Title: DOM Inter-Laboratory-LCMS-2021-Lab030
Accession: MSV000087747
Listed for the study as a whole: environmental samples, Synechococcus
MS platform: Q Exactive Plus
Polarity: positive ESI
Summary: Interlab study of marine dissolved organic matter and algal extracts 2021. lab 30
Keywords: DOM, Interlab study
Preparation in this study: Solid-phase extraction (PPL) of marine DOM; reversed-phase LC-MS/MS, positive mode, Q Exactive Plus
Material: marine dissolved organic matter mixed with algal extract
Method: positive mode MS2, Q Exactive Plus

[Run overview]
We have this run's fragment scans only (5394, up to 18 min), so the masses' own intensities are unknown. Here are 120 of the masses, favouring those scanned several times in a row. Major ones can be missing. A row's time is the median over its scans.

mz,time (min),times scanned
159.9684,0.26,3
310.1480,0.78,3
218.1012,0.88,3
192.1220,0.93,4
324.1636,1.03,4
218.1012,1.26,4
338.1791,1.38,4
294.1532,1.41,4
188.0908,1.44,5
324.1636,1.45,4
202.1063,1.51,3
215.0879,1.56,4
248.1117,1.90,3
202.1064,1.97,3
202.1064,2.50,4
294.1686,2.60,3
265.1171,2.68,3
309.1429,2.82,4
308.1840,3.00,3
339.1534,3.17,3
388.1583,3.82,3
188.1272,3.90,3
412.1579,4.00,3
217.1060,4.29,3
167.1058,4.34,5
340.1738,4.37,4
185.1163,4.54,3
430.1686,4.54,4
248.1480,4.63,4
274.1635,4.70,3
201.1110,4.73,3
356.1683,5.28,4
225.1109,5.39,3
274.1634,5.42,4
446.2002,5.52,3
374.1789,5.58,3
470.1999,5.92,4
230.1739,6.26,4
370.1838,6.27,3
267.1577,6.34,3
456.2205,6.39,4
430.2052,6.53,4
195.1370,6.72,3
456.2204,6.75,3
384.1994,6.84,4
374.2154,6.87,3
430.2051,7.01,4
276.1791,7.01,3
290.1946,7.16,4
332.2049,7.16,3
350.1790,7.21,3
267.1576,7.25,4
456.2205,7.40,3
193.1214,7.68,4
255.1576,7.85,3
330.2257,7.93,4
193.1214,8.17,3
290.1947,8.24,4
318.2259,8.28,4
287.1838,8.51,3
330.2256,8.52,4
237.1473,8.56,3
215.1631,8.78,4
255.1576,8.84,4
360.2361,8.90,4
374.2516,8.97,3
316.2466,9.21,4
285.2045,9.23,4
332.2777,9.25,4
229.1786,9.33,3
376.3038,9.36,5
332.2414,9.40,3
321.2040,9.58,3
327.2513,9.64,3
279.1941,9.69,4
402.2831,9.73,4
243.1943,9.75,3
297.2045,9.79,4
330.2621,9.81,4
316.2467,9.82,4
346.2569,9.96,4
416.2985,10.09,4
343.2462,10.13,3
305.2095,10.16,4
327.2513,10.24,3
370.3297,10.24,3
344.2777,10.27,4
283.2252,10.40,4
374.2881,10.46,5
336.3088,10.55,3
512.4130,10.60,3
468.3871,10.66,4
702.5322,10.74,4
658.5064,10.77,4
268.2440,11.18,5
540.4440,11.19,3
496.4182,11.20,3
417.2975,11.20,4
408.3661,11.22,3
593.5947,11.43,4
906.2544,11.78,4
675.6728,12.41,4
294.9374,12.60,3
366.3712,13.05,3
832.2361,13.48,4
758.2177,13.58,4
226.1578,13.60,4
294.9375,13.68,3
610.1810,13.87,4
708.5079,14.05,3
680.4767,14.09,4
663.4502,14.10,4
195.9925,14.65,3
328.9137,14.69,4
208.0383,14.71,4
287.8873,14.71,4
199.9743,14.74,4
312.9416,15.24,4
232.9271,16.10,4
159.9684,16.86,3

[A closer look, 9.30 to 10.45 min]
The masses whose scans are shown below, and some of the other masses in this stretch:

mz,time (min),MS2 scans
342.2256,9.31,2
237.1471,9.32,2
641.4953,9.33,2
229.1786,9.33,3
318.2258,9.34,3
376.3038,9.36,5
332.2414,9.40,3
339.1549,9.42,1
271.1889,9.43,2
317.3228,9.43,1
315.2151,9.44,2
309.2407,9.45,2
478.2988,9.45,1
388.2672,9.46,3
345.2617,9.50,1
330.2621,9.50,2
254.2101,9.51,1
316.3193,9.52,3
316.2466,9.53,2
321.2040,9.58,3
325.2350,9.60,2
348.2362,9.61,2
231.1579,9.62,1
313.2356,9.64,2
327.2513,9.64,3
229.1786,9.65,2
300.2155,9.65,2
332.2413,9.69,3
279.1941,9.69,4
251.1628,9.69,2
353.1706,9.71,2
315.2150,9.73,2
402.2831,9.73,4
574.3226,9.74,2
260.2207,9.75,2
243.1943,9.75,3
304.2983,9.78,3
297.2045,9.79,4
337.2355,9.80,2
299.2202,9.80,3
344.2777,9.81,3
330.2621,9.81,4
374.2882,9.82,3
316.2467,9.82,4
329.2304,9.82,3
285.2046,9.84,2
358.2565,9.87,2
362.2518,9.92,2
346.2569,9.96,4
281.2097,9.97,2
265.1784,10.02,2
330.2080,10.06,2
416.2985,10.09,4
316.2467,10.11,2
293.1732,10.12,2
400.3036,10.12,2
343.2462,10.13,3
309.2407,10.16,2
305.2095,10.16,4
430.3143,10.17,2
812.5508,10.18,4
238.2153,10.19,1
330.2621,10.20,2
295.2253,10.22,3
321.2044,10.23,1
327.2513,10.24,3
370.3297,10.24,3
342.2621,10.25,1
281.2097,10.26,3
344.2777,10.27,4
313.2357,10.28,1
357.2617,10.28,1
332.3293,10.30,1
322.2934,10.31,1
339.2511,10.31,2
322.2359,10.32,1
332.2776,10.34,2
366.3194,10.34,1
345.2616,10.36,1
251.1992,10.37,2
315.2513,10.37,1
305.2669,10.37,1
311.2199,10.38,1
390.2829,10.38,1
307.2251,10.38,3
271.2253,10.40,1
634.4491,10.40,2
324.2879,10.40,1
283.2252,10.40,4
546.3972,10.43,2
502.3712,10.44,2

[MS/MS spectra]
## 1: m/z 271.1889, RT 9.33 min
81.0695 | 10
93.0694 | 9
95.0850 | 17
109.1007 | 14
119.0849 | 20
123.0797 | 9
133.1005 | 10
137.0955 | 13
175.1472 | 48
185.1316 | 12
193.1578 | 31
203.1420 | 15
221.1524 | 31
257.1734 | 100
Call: Tentatively the lipid FA 14:2;O2 methyl ester (C15H26O4, [M+H]+). Confidence 0.55.
Peaks: 81.0695 C6H9+; 93.0694 C7H9+; 95.0850 C7H11+; 109.1007 C8H13+; 119.0849 C9H11+; 123.0797 C8H11O+; 133.1005 C10H13+; 137.0955 C9H13O+; 175.1472 C13H19+; 185.1316 C14H17+; 193.1578 C13H21O+; 203.1420 C14H19O+; 221.1524 C14H21O2+; 257.1734 C14H25O4+

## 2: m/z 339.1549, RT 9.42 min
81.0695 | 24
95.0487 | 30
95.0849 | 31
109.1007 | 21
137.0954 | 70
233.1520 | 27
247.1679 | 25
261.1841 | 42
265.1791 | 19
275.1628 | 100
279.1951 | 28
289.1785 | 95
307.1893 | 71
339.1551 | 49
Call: Likely formula C16H28O5 ([M+K]+, ion C16H28KO5+). This ion alone may not settle the call. Confidence 0.81.
Peaks: 81.0695 C6H9+; 95.0487 C6H7O+; 95.0849 C7H11+; 109.1007 C8H13+; 137.0954 C9H13O+; 233.1520 C15H21O2+; 247.1679 C16H23O2+; 265.1791 C16H25O3+; 339.1551 precursor

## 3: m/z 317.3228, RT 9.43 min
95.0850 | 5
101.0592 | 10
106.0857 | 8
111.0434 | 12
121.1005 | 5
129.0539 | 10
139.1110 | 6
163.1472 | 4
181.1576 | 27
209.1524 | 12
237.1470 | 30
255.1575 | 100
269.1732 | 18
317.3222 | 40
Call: The ion is C19H42NO2+. The selected precursor is its M+1 isotope peak.

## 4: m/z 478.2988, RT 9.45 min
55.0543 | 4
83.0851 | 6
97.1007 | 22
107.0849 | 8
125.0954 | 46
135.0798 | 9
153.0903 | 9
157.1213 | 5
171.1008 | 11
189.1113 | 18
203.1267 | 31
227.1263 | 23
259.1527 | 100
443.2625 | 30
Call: Ion formula probably C23H44NO9+.
Peaks: 83.0851 C6H11+; 97.1007 C7H13+; 107.0849 C8H11+; 125.0954 C8H13O+; 135.0798 C9H11O+; 153.0903 C9H13O2+; 157.1213 C9H17O2+; 171.1008 C9H15O3+; 189.1113 C9H17O4+; 203.1267 C10H19O4+; 227.1263 C12H19O4+; 259.1527 C13H23O5+; 443.2625 C23H39O8+

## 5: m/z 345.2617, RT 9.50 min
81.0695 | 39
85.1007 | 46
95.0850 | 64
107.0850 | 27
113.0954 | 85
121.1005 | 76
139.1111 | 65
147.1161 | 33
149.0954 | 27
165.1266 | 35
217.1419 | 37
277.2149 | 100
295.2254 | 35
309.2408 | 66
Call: Tentatively the lipid FA 18:1;O3 methyl ester (C19H36O5, [M+H]+). Confidence 0.54.
Peaks: 81.0695 C6H9+; 85.1007 C6H13+; 95.0850 C7H11+; 107.0850 C8H11+; 113.0954 C7H13O+; 121.1005 C9H13+; 139.1111 C9H15O+; 147.1161 C11H15+; 149.0954 C10H13O+; 165.1266 C11H17O+; 217.1419 C11H21O4+; 277.2149 C18H29O2+; 295.2254 C18H31O3+; 309.2408 C19H33O3+

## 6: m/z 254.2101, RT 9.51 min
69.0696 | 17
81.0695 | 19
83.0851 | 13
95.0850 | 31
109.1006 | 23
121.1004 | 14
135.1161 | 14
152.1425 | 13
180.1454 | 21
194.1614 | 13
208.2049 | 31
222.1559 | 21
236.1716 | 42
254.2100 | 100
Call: The ion is C15H28NO2+. Confidence 1.00.
Peaks: 69.0696 C5H9+; 81.0695 C6H9+; 83.0851 C6H11+; 95.0850 C7H11+; 109.1006 C8H13+; 121.1004 C9H13+; 135.1161 C10H15+; 152.1425 C10H18N+; 208.2049 C14H26N+; 254.2100 precursor

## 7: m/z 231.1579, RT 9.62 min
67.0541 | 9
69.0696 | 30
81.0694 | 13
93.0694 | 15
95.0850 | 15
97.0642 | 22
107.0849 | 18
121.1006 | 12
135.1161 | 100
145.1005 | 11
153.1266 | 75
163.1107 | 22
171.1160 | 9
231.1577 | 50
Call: The ion is C12H23O4+. Confidence 1.00.
Peaks: 67.0541 C5H7+; 69.0696 C5H9+; 81.0694 C6H9+; 93.0694 C7H9+; 95.0850 C7H11+; 97.0642 C6H9O+; 107.0849 C8H11+; 121.1006 C9H13+; 135.1161 C10H15+; 145.1005 C11H13+; 153.1266 C10H17O+; 163.1107 C11H15O+; 231.1577 precursor

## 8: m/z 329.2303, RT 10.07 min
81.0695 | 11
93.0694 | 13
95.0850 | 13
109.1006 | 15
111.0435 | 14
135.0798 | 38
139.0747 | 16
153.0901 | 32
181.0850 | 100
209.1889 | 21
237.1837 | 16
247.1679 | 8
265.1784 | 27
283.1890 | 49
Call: Likely formula C18H32O5 ([M+H]+, ion C18H33O5+). Confidence 0.85.
Peaks: 81.0695 C6H9+; 93.0694 C7H9+; 95.0850 C7H11+; 109.1006 C8H13+; 111.0435 C6H7O2+; 135.0798 C9H11O+; 139.0747 C8H11O2+; 153.0901 C9H13O2+; 209.1889 C14H25O+; 237.1837 C15H25O2+; 247.1679 C16H23O2+; 265.1784 C16H25O3+; 283.1890 C16H27O4+

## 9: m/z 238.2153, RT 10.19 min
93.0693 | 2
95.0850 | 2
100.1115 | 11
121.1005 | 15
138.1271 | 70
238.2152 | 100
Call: Likely formula C15H27NO ([M+H]+, ion C15H28NO+). Confidence 0.89.
Peaks: 100.1115 C6H14N+; 121.1005 C9H13+; 138.1271 C9H16N+; 238.2152 precursor

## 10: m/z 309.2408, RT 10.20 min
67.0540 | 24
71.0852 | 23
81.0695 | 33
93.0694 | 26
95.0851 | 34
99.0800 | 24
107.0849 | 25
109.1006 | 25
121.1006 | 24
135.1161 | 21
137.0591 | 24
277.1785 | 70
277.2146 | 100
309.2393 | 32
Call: The ion is C19H33O3+. Confidence 1.00.
Peaks: 67.0540 C5H7+; 71.0852 C5H11+; 81.0695 C6H9+; 93.0694 C7H9+; 95.0851 C7H11+; 99.0800 C6H11O+; 107.0849 C8H11+; 109.1006 C8H13+; 121.1006 C9H13+; 135.1161 C10H15+; 137.0591 C8H9O2+; 277.2146 C18H29O2+; 309.2393 precursor

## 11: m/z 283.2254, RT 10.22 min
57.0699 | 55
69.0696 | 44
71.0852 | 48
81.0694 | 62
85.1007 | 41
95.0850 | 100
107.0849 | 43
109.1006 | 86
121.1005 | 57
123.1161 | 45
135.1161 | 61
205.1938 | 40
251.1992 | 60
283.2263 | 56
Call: The ion is C17H31O3+. Confidence 0.99.
Peaks: 57.0699 C4H9+; 69.0696 C5H9+; 71.0852 C5H11+; 81.0694 C6H9+; 85.1007 C6H13+; 95.0850 C7H11+; 107.0849 C8H11+; 109.1006 C8H13+; 121.1005 C9H13+; 123.1161 C9H15+; 135.1161 C10H15+; 205.1938 C15H25+; 251.1992 C16H27O2+; 283.2263 precursor

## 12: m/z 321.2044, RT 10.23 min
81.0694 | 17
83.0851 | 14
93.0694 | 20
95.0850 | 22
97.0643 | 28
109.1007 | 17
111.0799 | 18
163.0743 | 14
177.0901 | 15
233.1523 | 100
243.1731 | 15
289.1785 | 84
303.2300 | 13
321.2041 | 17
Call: The ion is C19H29O4+. Confidence 1.00.
Peaks: 81.0694 C6H9+; 83.0851 C6H11+; 93.0694 C7H9+; 95.0850 C7H11+; 97.0643 C6H9O+; 109.1007 C8H13+; 111.0799 C7H11O+; 163.0743 C10H11O2+; 177.0901 C11H13O2+; 233.1523 C15H21O2+; 243.1731 C17H23O+; 289.1785 C18H25O3+; 321.2041 precursor

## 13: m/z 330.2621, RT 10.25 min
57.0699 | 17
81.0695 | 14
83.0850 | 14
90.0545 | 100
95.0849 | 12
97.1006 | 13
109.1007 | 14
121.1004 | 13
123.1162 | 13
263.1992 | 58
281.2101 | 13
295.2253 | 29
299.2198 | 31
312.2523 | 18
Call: The ion is C18H36NO4+. Confidence 1.00.
Peaks: 57.0699 C4H9+; 81.0695 C6H9+; 83.0850 C6H11+; 90.0545 C3H8NO2+; 95.0849 C7H11+; 97.1006 C7H13+; 109.1007 C8H13+; 121.1004 C9H13+; 123.1162 C9H15+; 263.1992 C17H27O2+; 281.2101 C17H29O3+; 295.2253 C18H31O3+; 299.2198 C17H31O4+; 312.2523 C18H34NO3+

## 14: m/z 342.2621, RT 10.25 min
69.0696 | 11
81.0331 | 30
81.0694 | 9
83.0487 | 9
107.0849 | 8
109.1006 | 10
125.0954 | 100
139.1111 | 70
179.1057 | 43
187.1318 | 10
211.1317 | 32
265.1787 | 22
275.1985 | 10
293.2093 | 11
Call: The ion is C19H36NO4+. Confidence 1.00.
Peaks: 69.0696 C5H9+; 81.0331 C5H5O+; 81.0694 C6H9+; 83.0487 C5H7O+; 107.0849 C8H11+; 109.1006 C8H13+; 125.0954 C8H13O+; 139.1111 C9H15O+; 179.1057 C11H15O2+; 187.1318 C10H19O3+; 211.1317 C12H19O3+; 265.1787 C16H25O3+; 275.1985 C18H27O2+; 293.2093 C18H29O3+

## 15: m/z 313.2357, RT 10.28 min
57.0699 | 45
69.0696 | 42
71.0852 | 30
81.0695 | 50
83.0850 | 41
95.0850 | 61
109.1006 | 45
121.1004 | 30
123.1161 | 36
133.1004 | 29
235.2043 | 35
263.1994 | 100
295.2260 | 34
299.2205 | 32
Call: Level 3: related to the [M+H]+ ion of Acaranoic acid, CCCCCCCCCCC1CC(C(=O)O)C(C)C(=O)O1, with +CH2 (+14.0157 Da). (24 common, 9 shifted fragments) So [M+H]+ of C18H32O4. Suggests one more CH2 (methylated form or homolog). The scaffold is a hypothesis.
Peaks: 57.0699 C4H9+; 69.0696 C5H9+; 71.0852 C5H11+; 81.0695 C6H9+; 83.0850 C6H11+; 95.0850 C7H11+; 109.1006 C8H13+; 121.1004 C9H13+; 123.1161 C9H15+; 133.1004 C10H13+; 235.2043 C16H27O+; 263.1994 C17H27O2+; 295.2260 C18H31O3+

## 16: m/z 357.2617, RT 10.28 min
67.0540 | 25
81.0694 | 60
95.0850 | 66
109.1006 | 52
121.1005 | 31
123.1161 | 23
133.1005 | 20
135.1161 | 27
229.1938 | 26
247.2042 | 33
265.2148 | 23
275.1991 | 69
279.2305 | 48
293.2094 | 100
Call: Likely formula C20H36O5 ([M+H]+, ion C20H37O5+). Confidence 0.95.
Peaks: 67.0540 C5H7+; 81.0694 C6H9+; 95.0850 C7H11+; 109.1006 C8H13+; 121.1005 C9H13+; 123.1161 C9H15+; 133.1005 C10H13+; 135.1161 C10H15+; 229.1938 C17H25+; 247.2042 C17H27O+; 265.2148 C17H29O2+; 275.1991 C18H27O2+; 279.2305 C18H31O2+; 293.2094 C18H29O3+

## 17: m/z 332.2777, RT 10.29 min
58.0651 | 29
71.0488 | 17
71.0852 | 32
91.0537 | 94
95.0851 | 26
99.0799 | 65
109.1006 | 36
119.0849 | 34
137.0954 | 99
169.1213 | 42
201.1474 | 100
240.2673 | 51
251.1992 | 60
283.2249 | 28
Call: Ion formula probably C18H38NO4+. Confidence 0.80.
Peaks: 71.0488 C4H7O+; 71.0852 C5H11+; 91.0537 C7H7+; 95.0851 C7H11+; 99.0799 C6H11O+; 109.1006 C8H13+; 119.0849 C9H11+; 137.0954 C9H13O+; 169.1213 C10H17O2+; 201.1474 C11H21O3+; 240.2673 C16H34N+; 251.1992 C16H27O2+; 283.2249 C17H31O3+

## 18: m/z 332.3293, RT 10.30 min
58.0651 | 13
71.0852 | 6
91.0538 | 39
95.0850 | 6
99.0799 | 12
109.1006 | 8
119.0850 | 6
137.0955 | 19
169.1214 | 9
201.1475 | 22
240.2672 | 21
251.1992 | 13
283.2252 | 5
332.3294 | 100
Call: The ion is C23H42N+. Confidence 1.00. Class: Benzene and substituted derivatives.
Peaks: 58.0651 C3H8N+; 71.0852 C5H11+; 91.0538 C7H7+; 95.0850 C7H11+; 109.1006 C8H13+; 119.0850 C9H11+; 240.2672 C16H34N+; 332.3294 precursor

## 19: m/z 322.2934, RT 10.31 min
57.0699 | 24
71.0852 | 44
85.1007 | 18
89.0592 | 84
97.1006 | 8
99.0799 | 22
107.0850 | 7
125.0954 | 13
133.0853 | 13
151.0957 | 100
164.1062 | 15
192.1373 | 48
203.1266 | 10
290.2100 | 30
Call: Likely formula C17H36O4 ([M+NH4]+, ion C17H40NO4+). Confidence 0.95. Class: Organooxygen compounds.
Peaks: 57.0699 C4H9+; 71.0852 C5H11+; 85.1007 C6H13+; 97.1006 C7H13+; 99.0799 C6H11O+; 107.0850 C8H11+; 125.0954 C8H13O+; 151.0957 C6H15O4+

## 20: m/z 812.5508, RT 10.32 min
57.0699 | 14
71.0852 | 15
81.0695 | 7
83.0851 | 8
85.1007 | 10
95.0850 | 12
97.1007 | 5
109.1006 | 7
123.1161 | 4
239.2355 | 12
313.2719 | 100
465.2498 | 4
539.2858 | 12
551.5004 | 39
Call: SQDG 16:0_16:0, C41H78O12S, [M+NH4]+; sulfoquinovosyldiacylglycerol by its class-specific fragments.
Peaks: 57.0699 C4H9+; 71.0852 C5H11+; 81.0695 C6H9+; 83.0851 C6H11+; 85.1007 C6H13+; 95.0850 C7H11+; 97.1007 C7H13+; 109.1006 C8H13+; 239.2355 C16H31O+; 313.2719 C19H37O3+; 465.2498 C22H41O8S+; 539.2858 C25H47O10S+; 551.5004 C35H67O4+

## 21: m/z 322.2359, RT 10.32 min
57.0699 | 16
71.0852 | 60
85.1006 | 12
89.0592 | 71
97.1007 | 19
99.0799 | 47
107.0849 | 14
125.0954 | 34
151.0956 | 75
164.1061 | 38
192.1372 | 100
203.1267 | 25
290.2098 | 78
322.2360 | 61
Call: Likely formula C19H31NO3 ([M+H]+, ion C19H32NO3+). Confidence 0.97.
Peaks: 57.0699 C4H9+; 71.0852 C5H11+; 85.1006 C6H13+; 97.1007 C7H13+; 99.0799 C6H11O+; 107.0849 C8H11+; 125.0954 C8H13O+; 164.1061 C10H14NO+; 192.1372 C12H18NO+; 290.2098 C18H28NO2+; 322.2360 precursor

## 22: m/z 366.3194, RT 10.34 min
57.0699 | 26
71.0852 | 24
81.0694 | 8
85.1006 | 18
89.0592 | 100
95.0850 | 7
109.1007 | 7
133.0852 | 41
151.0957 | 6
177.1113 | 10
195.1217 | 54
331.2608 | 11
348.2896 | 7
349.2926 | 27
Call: Likely formula C19H40O5 ([M+NH4]+, ion C19H44NO5+). Confidence 0.97.
Peaks: 57.0699 C4H9+; 71.0852 C5H11+; 81.0694 C6H9+; 85.1006 C6H13+; 95.0850 C7H11+; 109.1007 C8H13+; 151.0957 C6H15O4+; 195.1217 C8H19O5+; 349.2926 C19H41O5+
Chance of each structure for C19H40O5 [M+NH4]+: 0.50 2-[2-[2-(2-undecoxyethoxy)ethoxy]ethoxy]ethanol, CCCCCCCCCCCOCCOCCOCCOCCO; 0.04 2-[2-[2-[2-(9-methyldecoxy)ethoxy]ethoxy]ethoxy]ethanol, CC(C)CCCCCCCCOCCOCCOCCOCCO; 0.46 something else

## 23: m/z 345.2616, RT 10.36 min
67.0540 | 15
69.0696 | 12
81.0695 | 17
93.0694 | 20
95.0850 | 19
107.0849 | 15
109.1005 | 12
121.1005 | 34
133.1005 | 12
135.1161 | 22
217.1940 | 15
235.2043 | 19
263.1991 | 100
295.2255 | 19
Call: Likely formula C19H36O5 ([M+H]+, ion C19H37O5+). Confidence 1.00. Class: Fatty Acyls.
Peaks: 67.0540 C5H7+; 69.0696 C5H9+; 81.0695 C6H9+; 93.0694 C7H9+; 95.0850 C7H11+; 107.0849 C8H11+; 109.1005 C8H13+; 121.1005 C9H13+; 133.1005 C10H13+; 135.1161 C10H15+; 217.1940 C16H25+; 235.2043 C16H27O+; 263.1991 C17H27O2+; 295.2255 C18H31O3+

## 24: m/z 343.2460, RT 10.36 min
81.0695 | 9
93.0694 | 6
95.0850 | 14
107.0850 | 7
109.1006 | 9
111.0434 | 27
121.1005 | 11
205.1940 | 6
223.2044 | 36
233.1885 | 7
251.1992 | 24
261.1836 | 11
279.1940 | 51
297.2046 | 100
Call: Likely formula C19H34O5 ([M+H]+, ion C19H35O5+). Confidence 0.96. Class: Fatty Acyls.
Peaks: 81.0695 C6H9+; 93.0694 C7H9+; 95.0850 C7H11+; 107.0850 C8H11+; 109.1006 C8H13+; 111.0434 C6H7O2+; 121.1005 C9H13+; 205.1940 C15H25+; 223.2044 C15H27O+; 233.1885 C16H25O+; 251.1992 C16H27O2+; 261.1836 C17H25O2+; 279.1940 C17H27O3+; 297.2046 C17H29O4+

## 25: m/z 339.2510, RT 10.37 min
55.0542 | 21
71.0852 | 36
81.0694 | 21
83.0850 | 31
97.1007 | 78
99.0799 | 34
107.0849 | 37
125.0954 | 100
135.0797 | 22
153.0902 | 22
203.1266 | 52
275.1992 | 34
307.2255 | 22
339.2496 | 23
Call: The ion is C20H35O4+. Confidence 1.00.
Peaks: 55.0542 C4H7+; 71.0852 C5H11+; 81.0694 C6H9+; 83.0850 C6H11+; 97.1007 C7H13+; 99.0799 C6H11O+; 107.0849 C8H11+; 125.0954 C8H13O+; 135.0797 C9H11O+; 153.0902 C9H13O2+; 203.1266 C10H19O4+; 275.1992 C18H27O2+; 307.2255 C19H31O3+; 339.2496 precursor

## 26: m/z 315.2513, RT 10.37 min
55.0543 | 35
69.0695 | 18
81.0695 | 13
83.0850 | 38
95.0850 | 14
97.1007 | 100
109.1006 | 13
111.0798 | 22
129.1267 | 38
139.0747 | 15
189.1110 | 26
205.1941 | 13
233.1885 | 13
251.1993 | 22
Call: The ion is C18H35O4+. Confidence 1.00.
Peaks: 55.0543 C4H7+; 69.0695 C5H9+; 81.0695 C6H9+; 83.0850 C6H11+; 95.0850 C7H11+; 97.1007 C7H13+; 109.1006 C8H13+; 111.0798 C7H11O+; 129.1267 C8H17O+; 139.0747 C8H11O2+; 189.1110 C9H17O4+; 205.1941 C15H25+; 233.1885 C16H25O+; 251.1993 C16H27O2+

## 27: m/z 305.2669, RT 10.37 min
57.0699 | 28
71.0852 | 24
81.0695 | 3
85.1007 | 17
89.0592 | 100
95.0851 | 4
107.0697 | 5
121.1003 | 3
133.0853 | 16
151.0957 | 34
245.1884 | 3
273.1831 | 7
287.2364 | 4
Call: Elutes with scan 19, and the two masses fit one molecule, C17H36O4, as [M+NH4]+ there and [M+H]+ here. [M+H]+ of C17H36O4; a weak lead is 2-[2-(2-undecoxyethoxy)ethoxy]ethanol, CCCCCCCCCCCOCCOCCOCCO or something close to it. Confidence 0.61. Class: Organooxygen compounds.
Peaks: 57.0699 C4H9+; 71.0852 C5H11+; 85.1007 C6H13+; 107.0697 C4H11O3+; 151.0957 C6H15O4+

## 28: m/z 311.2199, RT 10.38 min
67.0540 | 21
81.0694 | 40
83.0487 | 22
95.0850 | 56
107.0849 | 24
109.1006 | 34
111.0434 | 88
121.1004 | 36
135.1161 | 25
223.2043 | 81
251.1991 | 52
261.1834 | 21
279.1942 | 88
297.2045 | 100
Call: The ion is C18H31O4+. Confidence 1.00.
Peaks: 67.0540 C5H7+; 81.0694 C6H9+; 83.0487 C5H7O+; 95.0850 C7H11+; 107.0849 C8H11+; 109.1006 C8H13+; 111.0434 C6H7O2+; 121.1004 C9H13+; 135.1161 C10H15+; 223.2043 C15H27O+; 251.1991 C16H27O2+; 261.1834 C17H25O2+; 279.1942 C17H27O3+; 297.2045 C17H29O4+

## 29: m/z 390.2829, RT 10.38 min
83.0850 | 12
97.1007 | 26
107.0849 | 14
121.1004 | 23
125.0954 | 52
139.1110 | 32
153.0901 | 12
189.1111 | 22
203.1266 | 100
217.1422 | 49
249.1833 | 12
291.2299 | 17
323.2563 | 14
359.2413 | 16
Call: The ion is C20H40NO6+. Confidence 1.00. Class: Fatty Acyls.
Peaks: 83.0850 C6H11+; 97.1007 C7H13+; 107.0849 C8H11+; 121.1004 C9H13+; 125.0954 C8H13O+; 139.1110 C9H15O+; 153.0901 C9H13O2+; 189.1111 C9H17O4+; 203.1266 C10H19O4+; 217.1422 C11H21O4+; 291.2299 C19H31O2+; 359.2413 C19H35O6+

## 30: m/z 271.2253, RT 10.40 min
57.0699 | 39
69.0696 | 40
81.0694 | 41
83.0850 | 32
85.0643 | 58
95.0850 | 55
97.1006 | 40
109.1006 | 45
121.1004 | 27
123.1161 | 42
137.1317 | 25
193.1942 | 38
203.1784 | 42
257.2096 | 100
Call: The ion is C16H31O3+. Confidence 1.00. Class: Fatty Acyls.
Peaks: 57.0699 C4H9+; 69.0696 C5H9+; 81.0694 C6H9+; 83.0850 C6H11+; 85.0643 C5H9O+; 95.0850 C7H11+; 97.1006 C7H13+; 109.1006 C8H13+; 121.1004 C9H13+; 123.1161 C9H15+; 137.1317 C10H17+; 193.1942 C14H25+; 203.1784 C15H23+; 257.2096 C15H29O3+

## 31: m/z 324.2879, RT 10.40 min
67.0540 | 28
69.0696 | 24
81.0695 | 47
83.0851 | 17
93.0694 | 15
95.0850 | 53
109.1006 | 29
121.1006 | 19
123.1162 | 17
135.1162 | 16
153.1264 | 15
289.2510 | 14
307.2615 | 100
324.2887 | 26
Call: The ion is C20H38NO2+. Confidence 1.00.
Peaks: 67.0540 C5H7+; 69.0696 C5H9+; 81.0695 C6H9+; 83.0851 C6H11+; 93.0694 C7H9+; 95.0850 C7H11+; 109.1006 C8H13+; 121.1006 C9H13+; 123.1162 C9H15+; 135.1162 C10H15+; 153.1264 C10H17O+; 289.2510 C20H33O+; 307.2615 C20H35O2+; 324.2887 precursor

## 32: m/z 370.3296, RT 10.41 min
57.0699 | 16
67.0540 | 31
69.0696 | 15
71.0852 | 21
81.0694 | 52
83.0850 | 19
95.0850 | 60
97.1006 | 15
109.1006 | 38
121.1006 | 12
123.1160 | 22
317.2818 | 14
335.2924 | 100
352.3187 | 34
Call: The ion is C22H44NO3+. Confidence 0.97.
Peaks: 57.0699 C4H9+; 67.0540 C5H7+; 69.0696 C5H9+; 71.0852 C5H11+; 81.0694 C6H9+; 83.0850 C6H11+; 95.0850 C7H11+; 97.1006 C7H13+; 109.1006 C8H13+; 121.1006 C9H13+; 123.1160 C9H15+; 317.2818 C22H37O+; 335.2924 C22H39O2+; 352.3187 C22H42NO2+

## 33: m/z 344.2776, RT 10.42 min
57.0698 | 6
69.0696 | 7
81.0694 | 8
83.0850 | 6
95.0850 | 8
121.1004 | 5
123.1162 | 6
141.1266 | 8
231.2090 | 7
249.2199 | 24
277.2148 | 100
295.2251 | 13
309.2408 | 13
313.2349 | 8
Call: The ion is C19H38NO4+. Confidence 1.00.
Peaks: 57.0698 C4H9+; 69.0696 C5H9+; 81.0694 C6H9+; 83.0850 C6H11+; 95.0850 C7H11+; 121.1004 C9H13+; 123.1162 C9H15+; 141.1266 C9H17O+; 231.2090 C17H27+; 249.2199 C17H29O+; 277.2148 C18H29O2+; 295.2251 C18H31O3+; 309.2408 C19H33O3+; 313.2349 C18H33O4+

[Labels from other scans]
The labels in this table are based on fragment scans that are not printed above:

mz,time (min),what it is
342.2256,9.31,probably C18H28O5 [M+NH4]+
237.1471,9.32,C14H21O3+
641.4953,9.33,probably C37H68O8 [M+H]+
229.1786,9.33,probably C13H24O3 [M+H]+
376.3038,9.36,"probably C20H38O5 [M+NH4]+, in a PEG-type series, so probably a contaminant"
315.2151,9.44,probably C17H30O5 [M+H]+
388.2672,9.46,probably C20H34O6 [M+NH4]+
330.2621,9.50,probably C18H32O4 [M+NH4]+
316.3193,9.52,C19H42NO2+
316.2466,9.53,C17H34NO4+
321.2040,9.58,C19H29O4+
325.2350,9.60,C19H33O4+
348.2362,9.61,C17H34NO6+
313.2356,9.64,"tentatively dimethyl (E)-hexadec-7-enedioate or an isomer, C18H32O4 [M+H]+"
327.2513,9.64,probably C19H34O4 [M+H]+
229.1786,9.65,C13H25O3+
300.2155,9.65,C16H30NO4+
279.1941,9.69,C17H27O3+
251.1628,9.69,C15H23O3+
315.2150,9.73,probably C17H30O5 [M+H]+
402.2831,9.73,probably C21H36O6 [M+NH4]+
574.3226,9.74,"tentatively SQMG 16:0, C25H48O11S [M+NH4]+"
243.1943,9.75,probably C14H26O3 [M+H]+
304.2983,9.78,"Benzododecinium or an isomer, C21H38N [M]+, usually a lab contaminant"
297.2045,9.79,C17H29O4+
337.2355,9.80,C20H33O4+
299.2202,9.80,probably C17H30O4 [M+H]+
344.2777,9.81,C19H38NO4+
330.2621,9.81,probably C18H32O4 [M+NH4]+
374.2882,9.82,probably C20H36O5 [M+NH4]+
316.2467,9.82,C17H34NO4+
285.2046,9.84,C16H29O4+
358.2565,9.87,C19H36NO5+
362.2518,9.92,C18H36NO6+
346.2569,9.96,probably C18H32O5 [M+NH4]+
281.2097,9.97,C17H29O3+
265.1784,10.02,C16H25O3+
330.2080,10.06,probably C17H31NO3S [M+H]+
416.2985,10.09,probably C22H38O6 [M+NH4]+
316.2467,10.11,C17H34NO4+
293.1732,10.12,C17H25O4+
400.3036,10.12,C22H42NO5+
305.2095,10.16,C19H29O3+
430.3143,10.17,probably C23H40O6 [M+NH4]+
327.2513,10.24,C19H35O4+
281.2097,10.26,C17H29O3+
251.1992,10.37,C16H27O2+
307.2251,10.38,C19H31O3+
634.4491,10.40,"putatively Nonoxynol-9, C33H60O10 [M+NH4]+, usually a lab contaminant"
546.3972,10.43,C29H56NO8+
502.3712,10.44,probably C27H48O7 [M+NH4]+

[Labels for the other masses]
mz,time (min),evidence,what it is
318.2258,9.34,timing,probably [M+NH4]+ of the molecule that gives 339.1549 (C16H28O5)
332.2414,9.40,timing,probably [M+NH4]+ of the molecule that gives 315.2151 (C17H30O5)
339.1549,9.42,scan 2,probably C16H28O5 [M+K]+
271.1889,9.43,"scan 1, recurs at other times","tentatively FA 14:2;O2 methyl ester, C15H26O4 [M+H]+ (perhaps background, or a peak's tail)"
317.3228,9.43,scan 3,perhaps an isotope peak of C19H42NO2+
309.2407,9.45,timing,probably [M+H-2H2O]+ of the molecule that gives 345.2617 (tentatively FA 18:1;O3 methyl ester)
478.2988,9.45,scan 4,tentatively C23H44NO9+
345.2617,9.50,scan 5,"tentatively FA 18:1;O3 methyl ester, C19H36O5 [M+H]+"
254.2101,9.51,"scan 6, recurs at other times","C15H28NO2+ (perhaps background, or a peak's tail)"
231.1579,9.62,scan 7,C12H23O4+
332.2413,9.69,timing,probably [M+NH4]+ of the molecule that gives 315.2150 (C17H30O5)
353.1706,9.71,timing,probably [M+K]+ of the molecule that gives 315.2150 (C17H30O5)
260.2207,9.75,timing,probably [M+NH4]+ of the molecule that gives 243.1943 (C14H26O3)
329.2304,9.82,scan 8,probably C18H32O5 [M+H]+
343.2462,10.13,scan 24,probably C19H34O5 [M+H]+
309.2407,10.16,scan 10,C19H33O3+
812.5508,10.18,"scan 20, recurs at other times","SQDG 16:0_16:0, C41H78O12S [M+NH4]+ (perhaps background, or a peak's tail)"
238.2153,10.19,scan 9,probably C15H27NO [M+H]+
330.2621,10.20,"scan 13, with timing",probably [M+NH4]+ of the molecule that gives 313.2357 (C18H32O4)
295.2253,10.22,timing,probably [M+H-H2O]+ of the molecule that gives 313.2357 (C18H32O4)
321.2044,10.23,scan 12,C19H29O4+
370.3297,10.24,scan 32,C22H44NO3+
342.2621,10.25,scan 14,C19H36NO4+
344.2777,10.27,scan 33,C19H38NO4+
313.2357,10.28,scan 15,probably C18H32O4 [M+H]+
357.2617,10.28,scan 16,probably C20H36O5 [M+H]+
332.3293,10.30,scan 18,C23H42N+
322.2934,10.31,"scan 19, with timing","probably [M+NH4]+ of the molecule that gives 305.2669 (tentatively 2-[2-(2-undecoxyethoxy)ethoxy]ethanol or an isomer), usually a lab contaminant"
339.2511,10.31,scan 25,C20H35O4+
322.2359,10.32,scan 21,probably C19H31NO3 [M+H]+
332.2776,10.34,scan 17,tentatively C18H38NO4+
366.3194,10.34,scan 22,probably C19H40O5 [M+NH4]+
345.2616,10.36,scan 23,probably C19H36O5 [M+H]+
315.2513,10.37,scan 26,C18H35O4+
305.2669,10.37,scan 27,"tentatively 2-[2-(2-undecoxyethoxy)ethoxy]ethanol or an isomer, C17H36O4 [M+H]+, usually a lab contaminant"
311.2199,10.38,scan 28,C18H31O4+
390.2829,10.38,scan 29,C20H40NO6+
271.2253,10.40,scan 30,C16H31O3+
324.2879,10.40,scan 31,C20H38NO2+
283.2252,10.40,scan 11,C17H31O3+

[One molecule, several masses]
- At 9.42 min, 2 masses probably come from one molecule, C16H28O5: 339.1549 [M+K]+ and 318.2258 [M+NH4]+.
- At 9.44 min, 2 masses probably come from one molecule, C17H30O5: 315.2151 [M+H]+ and 332.2414 [M+NH4]+.
- At 9.50 min, 2 masses probably come from one molecule, tentatively FA 18:1;O3 methyl ester (C19H36O5): 345.2617 [M+H]+ and 309.2407 [M+H-2H2O]+.
- At 9.73 min, 3 masses probably come from one molecule, C17H30O5: 315.2150 [M+H]+, 332.2413 [M+NH4]+ and 353.1706 [M+K]+.
- At 9.75 min, 2 masses probably come from one molecule, C14H26O3: 243.1943 [M+H]+ and 260.2207 [M+NH4]+.
- At 10.28 min, 3 masses probably come from one molecule, C18H32O4: 313.2357 [M+H]+, 330.2621 [M+NH4]+ and 295.2253 [M+H-H2O]+.
- At 10.37 min, 2 masses probably come from one molecule, tentatively 2-[2-(2-undecoxyethoxy)ethoxy]ethanol or an isomer (C17H36O4), usually a lab contaminant: 305.2669 [M+H]+ and 322.2934 [M+NH4]+.